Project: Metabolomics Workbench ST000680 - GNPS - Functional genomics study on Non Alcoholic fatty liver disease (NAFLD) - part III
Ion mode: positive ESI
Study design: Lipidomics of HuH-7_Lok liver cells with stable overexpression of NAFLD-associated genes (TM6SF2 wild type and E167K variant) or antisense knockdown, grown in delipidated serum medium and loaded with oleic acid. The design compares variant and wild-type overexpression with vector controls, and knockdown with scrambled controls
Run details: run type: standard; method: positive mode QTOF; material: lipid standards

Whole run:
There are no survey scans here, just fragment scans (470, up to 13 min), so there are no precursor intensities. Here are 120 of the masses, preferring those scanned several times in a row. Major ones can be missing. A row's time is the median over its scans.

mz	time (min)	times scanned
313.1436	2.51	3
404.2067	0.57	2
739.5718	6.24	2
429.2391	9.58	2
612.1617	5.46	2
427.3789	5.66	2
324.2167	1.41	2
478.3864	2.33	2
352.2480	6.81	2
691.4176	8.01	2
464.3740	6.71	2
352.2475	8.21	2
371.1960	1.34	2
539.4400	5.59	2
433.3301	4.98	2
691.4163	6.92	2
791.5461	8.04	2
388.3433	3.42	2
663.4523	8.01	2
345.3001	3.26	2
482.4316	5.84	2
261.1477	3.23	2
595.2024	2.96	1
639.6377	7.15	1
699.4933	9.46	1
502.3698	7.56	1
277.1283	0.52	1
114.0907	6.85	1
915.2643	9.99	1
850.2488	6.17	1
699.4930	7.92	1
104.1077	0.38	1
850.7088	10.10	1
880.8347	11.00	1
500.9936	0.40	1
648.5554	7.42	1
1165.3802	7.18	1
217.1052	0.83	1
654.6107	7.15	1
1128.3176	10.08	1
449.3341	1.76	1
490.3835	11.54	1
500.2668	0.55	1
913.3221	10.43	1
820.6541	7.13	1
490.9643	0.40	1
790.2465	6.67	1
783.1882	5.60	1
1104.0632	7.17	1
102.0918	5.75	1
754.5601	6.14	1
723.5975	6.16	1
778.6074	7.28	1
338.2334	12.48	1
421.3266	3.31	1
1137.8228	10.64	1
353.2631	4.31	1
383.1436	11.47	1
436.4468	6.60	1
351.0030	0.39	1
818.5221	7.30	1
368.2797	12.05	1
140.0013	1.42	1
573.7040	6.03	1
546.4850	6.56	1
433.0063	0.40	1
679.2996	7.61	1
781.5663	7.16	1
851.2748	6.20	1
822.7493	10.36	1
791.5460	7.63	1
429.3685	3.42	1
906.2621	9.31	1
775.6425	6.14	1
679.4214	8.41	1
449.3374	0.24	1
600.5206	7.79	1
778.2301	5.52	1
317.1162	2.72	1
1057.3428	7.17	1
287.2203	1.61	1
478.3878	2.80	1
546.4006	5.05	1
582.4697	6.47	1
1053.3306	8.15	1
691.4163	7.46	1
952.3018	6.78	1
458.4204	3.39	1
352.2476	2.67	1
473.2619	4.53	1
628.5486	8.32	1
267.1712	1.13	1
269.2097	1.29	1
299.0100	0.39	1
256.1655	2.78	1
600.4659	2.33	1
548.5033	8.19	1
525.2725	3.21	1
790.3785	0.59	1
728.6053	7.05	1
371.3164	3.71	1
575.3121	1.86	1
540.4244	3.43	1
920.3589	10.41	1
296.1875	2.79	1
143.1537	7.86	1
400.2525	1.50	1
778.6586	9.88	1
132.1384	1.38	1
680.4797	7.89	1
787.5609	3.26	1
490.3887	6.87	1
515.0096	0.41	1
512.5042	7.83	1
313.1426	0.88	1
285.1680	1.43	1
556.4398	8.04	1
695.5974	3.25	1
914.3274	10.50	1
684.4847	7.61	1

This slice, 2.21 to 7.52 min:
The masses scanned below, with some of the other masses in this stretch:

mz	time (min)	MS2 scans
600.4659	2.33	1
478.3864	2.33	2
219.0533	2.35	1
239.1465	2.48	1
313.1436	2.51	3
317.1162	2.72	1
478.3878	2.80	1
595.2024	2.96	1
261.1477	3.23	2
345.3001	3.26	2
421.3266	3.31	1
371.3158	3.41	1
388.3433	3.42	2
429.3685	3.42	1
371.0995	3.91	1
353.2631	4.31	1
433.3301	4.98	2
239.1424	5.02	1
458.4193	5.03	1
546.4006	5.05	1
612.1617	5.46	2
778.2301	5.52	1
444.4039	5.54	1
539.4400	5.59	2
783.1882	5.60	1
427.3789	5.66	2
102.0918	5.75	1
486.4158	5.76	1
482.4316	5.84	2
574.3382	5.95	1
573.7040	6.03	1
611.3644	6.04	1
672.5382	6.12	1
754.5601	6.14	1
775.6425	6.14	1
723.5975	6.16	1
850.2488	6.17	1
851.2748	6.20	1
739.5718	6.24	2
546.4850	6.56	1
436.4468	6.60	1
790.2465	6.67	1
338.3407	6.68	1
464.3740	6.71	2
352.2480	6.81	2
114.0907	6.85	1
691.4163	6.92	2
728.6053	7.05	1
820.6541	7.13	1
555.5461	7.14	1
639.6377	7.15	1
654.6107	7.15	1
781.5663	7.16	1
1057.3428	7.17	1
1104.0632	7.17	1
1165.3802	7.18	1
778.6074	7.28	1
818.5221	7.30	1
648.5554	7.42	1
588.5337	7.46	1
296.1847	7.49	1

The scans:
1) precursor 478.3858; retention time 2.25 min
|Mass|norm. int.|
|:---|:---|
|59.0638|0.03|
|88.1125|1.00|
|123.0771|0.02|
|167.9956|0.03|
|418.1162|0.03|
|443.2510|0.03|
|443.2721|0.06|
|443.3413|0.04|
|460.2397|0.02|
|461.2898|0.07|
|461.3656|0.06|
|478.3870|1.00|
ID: The ion is C29H52NO4+. A better scan would help confirm this. (p = 0.92).
Peaks: 88.1125: C5H14N+ | 461.3656: C29H49O4+ (NH3 lost) | 478.3870: C29H52NO4+ (precursor)

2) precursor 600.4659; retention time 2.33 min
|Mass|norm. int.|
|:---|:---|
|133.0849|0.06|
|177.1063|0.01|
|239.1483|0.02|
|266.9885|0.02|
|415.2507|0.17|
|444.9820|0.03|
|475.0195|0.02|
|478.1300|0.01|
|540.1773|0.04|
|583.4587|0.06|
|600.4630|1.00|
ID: [M+NH4]+ of C30H62O10; a weak lead is Polidocanol, CCCCCCCCCCCCOCCOCCOCCOCCOCCOCCOCCOCCOCCO or something close to it. (p = 0.64).
Peaks: 133.0849: C6H13O3+ | 239.1483: C10H23O6+ | 415.2507: C18H39O10+ (C12H27N lost) | 600.4630: C30H66NO10+ (precursor)

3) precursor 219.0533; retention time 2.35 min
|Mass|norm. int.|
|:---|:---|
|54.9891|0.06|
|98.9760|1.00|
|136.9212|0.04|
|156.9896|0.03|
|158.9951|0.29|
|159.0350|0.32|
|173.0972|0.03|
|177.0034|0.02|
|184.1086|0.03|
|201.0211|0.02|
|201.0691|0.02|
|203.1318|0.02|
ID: Reads as metal adduct ion. (p = 0.60)

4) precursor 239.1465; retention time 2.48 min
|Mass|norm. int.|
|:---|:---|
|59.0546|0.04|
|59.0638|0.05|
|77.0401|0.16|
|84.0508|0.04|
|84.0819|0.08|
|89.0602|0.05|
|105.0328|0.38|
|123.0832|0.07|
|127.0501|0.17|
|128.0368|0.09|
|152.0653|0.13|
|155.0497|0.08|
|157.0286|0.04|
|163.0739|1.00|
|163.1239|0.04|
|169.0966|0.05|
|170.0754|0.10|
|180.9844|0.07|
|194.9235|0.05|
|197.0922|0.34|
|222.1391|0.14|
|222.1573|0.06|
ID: No annotation.

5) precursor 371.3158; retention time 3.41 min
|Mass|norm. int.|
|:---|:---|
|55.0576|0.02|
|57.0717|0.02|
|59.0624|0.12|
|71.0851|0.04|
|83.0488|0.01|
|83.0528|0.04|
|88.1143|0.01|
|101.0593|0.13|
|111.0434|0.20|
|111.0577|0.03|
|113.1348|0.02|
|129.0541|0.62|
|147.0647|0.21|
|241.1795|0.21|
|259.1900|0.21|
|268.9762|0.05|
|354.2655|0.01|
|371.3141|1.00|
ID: C22H42O4, [M+H]+: Di(2-ethylhexyl) adipate or an isomer (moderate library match). CCCCC(CC)COC(=O)CCCCC(=O)OCC(CC)CCCC.
Peaks: 71.0851: C5H11+ | 83.0488: C5H7O+ | 101.0593: C5H9O2+ | 111.0434: C6H7O2+ | 129.0541: C6H9O3+ | 147.0647: C6H11O4+ | 241.1795: C14H25O3+ (C8H18O lost) | 259.1900: C14H27O4+ (C8H16 lost) | 371.3141: C22H43O4+ (precursor)

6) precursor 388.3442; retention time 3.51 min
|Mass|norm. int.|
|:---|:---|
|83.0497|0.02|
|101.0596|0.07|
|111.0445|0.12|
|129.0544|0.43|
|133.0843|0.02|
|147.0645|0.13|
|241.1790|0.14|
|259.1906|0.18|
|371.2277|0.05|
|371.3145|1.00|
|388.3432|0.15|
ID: Elutes with scan 5, and together they fit one molecule, C22H42O4, as [M+H]+ there and [M+NH4]+ here. Likely Di(2-ethylhexyl) adipate, CCCCC(CC)COC(=O)CCCCC(=O)OCC(CC)CCCC (C22H42O4, [M+NH4]+). (p = 0.85).
Structure candidates for C22H42O4 [M+NH4]+, most likely first: Di(2-ethylhexyl) adipate, CCCCC(CC)COC(=O)CCCCC(=O)OCC(CC)CCCC: 85% | Dioctyl adipate, CCCCCCCCOC(=O)CCCCC(=O)OCCCCCCCC: 7% | something else: 8%
Peaks: 101.0596: C5H9O2+ | 111.0445: C6H7O2+ | 129.0544: C6H9O3+ | 147.0645: C6H11O4+ | 259.1906: C14H27O4+ (piece *OC(=O)CCCCC(=O)OCC(CC)CCCC) | 371.3145: C22H43O4+ (NH3 lost) | 388.3432: C22H46NO4+ (precursor)

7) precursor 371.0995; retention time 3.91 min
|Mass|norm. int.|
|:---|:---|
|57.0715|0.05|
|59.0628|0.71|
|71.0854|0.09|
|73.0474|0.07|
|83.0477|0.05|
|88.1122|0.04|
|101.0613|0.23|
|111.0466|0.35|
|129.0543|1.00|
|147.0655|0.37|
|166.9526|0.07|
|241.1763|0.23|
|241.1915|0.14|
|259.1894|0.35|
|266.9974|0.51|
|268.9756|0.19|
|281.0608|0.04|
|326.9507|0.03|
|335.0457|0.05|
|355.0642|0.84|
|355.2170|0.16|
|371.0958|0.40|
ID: Reads as siloxane background ion. (p = 0.95)

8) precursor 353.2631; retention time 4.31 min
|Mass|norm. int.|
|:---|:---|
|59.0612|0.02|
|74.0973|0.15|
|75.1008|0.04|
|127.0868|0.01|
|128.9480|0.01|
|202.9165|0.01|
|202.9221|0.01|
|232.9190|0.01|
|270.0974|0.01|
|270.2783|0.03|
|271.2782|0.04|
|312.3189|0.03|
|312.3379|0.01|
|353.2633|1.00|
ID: Fragments with one fitting formula: 74.0973 C4H12N+, 59.0612 C2H7N2+. Ranked ion formulas (unconfirmed): C20H37N2OS+, score 0.28.

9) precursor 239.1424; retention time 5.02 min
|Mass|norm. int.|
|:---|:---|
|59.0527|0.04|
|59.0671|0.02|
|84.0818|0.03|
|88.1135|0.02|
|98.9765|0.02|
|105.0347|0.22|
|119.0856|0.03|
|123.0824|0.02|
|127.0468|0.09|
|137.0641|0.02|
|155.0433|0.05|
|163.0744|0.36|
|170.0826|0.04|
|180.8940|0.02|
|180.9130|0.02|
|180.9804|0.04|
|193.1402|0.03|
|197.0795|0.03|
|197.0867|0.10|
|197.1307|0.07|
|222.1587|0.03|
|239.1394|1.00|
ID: Neutral losses: C2H2O to 197.1307. Fragments with one fitting formula: 119.0856 C9H11+.

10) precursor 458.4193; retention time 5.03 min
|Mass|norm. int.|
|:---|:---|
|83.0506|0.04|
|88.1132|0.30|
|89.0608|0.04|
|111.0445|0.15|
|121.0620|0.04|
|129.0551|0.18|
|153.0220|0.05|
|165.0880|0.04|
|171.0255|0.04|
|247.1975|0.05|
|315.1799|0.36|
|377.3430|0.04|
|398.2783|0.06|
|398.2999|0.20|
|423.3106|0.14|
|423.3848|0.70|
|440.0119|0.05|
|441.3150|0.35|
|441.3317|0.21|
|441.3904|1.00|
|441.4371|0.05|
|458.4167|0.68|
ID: The ion is C27H56NO4+. (p = 0.95).
Peaks: 111.0445: C6H7O2+ | 129.0551: C6H9O3+ | 377.3430: C25H45O2+ | 423.3848: C27H51O3+ (H2O + NH3 lost) | 441.3904: C27H53O4+ (NH3 lost) | 458.4167: C27H56NO4+ (precursor)

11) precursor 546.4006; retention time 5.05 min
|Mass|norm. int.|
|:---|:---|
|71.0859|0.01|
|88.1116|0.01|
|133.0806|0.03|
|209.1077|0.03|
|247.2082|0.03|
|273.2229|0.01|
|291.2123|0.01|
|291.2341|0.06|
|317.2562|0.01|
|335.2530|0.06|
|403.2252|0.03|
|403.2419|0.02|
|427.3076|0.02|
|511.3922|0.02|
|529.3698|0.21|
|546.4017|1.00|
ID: Tentative composition C29H56NO8+. This spectrum alone may not be enough to confirm it.

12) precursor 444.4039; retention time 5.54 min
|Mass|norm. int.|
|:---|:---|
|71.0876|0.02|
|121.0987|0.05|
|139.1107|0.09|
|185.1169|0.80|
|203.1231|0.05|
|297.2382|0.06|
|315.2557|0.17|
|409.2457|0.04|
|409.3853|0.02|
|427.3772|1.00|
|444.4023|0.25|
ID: Ion C26H54NO4+, likely [M+NH4]+ of C26H50O4; structure open. (p = 1.00).
Peaks: 139.1107: C9H15O+ | 185.1169: C10H17O3+ | 427.3772: C26H51O4+ (NH3 lost) | 444.4023: C26H54NO4+ (precursor)

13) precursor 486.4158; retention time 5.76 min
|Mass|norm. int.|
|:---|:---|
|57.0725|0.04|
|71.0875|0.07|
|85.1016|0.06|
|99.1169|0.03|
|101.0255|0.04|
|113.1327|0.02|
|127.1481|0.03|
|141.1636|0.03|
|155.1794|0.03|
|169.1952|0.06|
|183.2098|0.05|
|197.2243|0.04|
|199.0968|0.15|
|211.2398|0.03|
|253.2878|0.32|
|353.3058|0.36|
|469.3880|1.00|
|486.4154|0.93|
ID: Ion C28H56NO5+, likely [M+NH4]+ of C28H52O5; structure open. (p = 0.97).
Peaks: 85.1016: C6H13+ | 169.1952: C12H25+ | 183.2098: C13H27+ | 199.0968: C10H15O4+ | 253.2878: C18H37+ | 353.3058: C22H41O3+ (C6H15NO2 lost) | 469.3880: C28H53O5+ (NH3 lost) | 486.4154: C28H56NO5+ (precursor)

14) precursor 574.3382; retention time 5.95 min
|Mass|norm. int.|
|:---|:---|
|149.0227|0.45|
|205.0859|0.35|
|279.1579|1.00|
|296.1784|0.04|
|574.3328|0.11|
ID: Ranked ion formulas (unconfirmed): C32H48NO8+, score 0.31.

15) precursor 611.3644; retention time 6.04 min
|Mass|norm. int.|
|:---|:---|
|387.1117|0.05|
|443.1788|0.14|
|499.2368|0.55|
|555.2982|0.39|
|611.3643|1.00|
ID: Tentative composition C40H52O3P+. (p = 0.66).
Structure candidates for C40H51O3P [M+H]+, most likely first: CC(C)(C)c1ccc(OP(Oc2ccc(-c3ccccc3)cc2)Oc2ccc(C(C)(C)C)cc2C(C)(C)C)c(C(C)(C)C)c1 (in silico): 10% | something else: 90%
Peaks: 387.1117: C24H20O3P+ | 443.1788: C28H28O3P+ (C12H24 lost) | 499.2368: C32H36O3P+ (C8H16 lost) | 555.2982: C36H44O3P+ (C4H8 lost) | 611.3643: C40H52O3P+ (precursor)

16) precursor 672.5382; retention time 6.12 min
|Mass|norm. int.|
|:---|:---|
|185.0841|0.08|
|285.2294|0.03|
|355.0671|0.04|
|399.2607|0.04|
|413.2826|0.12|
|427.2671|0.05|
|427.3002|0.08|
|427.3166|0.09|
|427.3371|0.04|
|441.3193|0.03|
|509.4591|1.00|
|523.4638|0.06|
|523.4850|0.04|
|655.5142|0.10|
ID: Tentative composition C38H74NO8+. A better scan would help confirm this. (p = 0.70).
Peaks: 523.4850: C37H63O+ | 655.5142: C38H71O8+ (NH3 lost)

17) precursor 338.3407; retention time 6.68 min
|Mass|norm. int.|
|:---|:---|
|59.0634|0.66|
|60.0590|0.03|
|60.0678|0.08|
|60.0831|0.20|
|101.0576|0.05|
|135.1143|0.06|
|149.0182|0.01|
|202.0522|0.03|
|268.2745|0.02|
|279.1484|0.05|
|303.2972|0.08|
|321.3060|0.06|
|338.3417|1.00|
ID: Tentative composition C22H44NO+. This spectrum alone may not be enough to confirm it.

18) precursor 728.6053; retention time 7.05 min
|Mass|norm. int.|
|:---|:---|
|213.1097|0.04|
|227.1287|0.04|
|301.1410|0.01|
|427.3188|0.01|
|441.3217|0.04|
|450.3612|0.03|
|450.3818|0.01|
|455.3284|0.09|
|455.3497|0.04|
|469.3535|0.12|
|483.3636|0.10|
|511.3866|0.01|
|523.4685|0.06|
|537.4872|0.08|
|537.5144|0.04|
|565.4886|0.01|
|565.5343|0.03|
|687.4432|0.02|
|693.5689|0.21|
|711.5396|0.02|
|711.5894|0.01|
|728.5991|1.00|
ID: Tentative composition C42H82NO8+.
Peaks: 227.1287: C12H19O4+ | 301.1410: C18H21O4+ | 441.3217: C25H45O6+ | 469.3535: C27H49O6+ | 523.4685: C33H63O4+ | 537.4872: C34H65O4+ (C8H17NO4 lost) | 565.5343: C40H69O+ | 693.5689: C42H77O7+ (H2O + NH3 lost) | 728.5991: C42H82NO8+ (precursor)

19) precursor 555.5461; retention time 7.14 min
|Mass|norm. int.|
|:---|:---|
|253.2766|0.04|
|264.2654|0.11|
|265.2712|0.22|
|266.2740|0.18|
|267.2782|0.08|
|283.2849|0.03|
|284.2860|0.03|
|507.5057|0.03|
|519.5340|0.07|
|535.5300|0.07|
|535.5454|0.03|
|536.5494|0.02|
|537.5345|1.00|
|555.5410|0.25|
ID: Neutral losses: H2O to 537.5345. Ranked ion formulas (unconfirmed): C34H71N2O3+, score 0.73. If right, neutral C34H70N2O3, [M+H]+.

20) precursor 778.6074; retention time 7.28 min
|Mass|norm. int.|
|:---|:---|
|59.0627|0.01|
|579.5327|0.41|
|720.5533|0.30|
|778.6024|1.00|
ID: Tentative composition C44H86NNaO6P+. Another ion of the same compound would help confirm this.

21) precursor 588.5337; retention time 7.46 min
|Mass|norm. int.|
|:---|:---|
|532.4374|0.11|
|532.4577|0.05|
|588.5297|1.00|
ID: The ion is C36H71NNaO3+. Another ion of the same compound would help confirm this.

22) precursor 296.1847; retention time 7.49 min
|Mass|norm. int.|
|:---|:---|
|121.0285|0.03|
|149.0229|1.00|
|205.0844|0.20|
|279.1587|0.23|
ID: [M+NH4]+ of C16H22O4; probably Dibutyl phthalate, CCCCOC(=O)c1ccccc1C(=O)OCCCC or a near isomer. (p = 0.90).
Structure candidates for C16H22O4 [M+NH4]+, most likely first: Dibutyl phthalate, CCCCOC(=O)c1ccccc1C(=O)OCCCC: 45% | Diisobutyl phthalate, CC(C)COC(=O)c1ccccc1C(=O)OCC(C)C: 3% | something else: 52%
Peaks: 149.0229: C8H5O3+ | 279.1587: C16H23O4+ (NH3 lost)

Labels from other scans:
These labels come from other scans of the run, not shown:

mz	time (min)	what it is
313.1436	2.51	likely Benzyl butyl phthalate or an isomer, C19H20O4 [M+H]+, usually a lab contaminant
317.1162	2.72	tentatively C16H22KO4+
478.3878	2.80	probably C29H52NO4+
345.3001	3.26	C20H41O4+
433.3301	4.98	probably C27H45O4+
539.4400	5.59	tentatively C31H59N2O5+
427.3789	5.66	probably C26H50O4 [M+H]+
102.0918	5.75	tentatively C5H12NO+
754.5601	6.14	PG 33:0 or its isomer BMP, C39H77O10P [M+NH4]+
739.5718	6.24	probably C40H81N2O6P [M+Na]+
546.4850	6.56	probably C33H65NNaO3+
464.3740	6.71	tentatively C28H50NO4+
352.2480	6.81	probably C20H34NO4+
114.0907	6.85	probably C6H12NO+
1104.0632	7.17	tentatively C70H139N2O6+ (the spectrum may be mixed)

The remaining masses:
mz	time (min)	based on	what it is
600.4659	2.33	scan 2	tentatively Polidocanol or an isomer, C30H62O10 [M+NH4]+, usually a lab contaminant
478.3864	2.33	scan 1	probably C29H52NO4+
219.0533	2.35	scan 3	probably a metal adduct ion
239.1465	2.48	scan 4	unknown
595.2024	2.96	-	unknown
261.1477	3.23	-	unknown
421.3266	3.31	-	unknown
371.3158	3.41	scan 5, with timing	probably [M+H]+ of the molecule that gives 388.3433 (likely Di(2-ethylhexyl) adipate), usually a lab contaminant
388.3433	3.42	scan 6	likely Di(2-ethylhexyl) adipate, C22H42O4 [M+NH4]+, usually a lab contaminant
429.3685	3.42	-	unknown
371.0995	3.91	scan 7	probably a siloxane background ion
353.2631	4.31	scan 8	unknown
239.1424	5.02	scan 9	unknown
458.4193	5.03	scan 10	C27H56NO4+
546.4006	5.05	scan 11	tentatively C29H56NO8+
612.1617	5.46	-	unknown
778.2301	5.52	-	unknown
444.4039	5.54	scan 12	probably C26H50O4 [M+NH4]+
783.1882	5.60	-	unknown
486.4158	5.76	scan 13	probably C28H52O5 [M+NH4]+
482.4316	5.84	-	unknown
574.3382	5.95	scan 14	unknown
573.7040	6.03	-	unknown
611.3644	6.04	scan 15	tentatively C40H52O3P+
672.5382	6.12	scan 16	tentatively C38H74NO8+
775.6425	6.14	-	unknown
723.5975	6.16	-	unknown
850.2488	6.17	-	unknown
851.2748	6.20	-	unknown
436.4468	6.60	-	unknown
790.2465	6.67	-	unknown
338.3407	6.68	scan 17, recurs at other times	tentatively C22H44NO+ (perhaps background, or a peak's tail)
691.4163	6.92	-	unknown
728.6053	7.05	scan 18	tentatively C42H82NO8+
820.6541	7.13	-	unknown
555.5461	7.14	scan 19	unknown
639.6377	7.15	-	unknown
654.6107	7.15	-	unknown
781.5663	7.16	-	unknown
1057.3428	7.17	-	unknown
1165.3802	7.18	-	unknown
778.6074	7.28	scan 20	tentatively C44H86NNaO6P+
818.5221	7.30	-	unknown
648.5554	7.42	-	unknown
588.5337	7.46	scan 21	probably C36H71NNaO3+
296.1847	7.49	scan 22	likely Dibutyl phthalate or an isomer, C16H22O4 [M+NH4]+, usually a lab contaminant

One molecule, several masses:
- At 3.42 min, 2 masses probably come from one molecule, likely Di(2-ethylhexyl) adipate (C22H42O4), usually a lab contaminant: 388.3433 [M+NH4]+ and 371.3158 [M+H]+.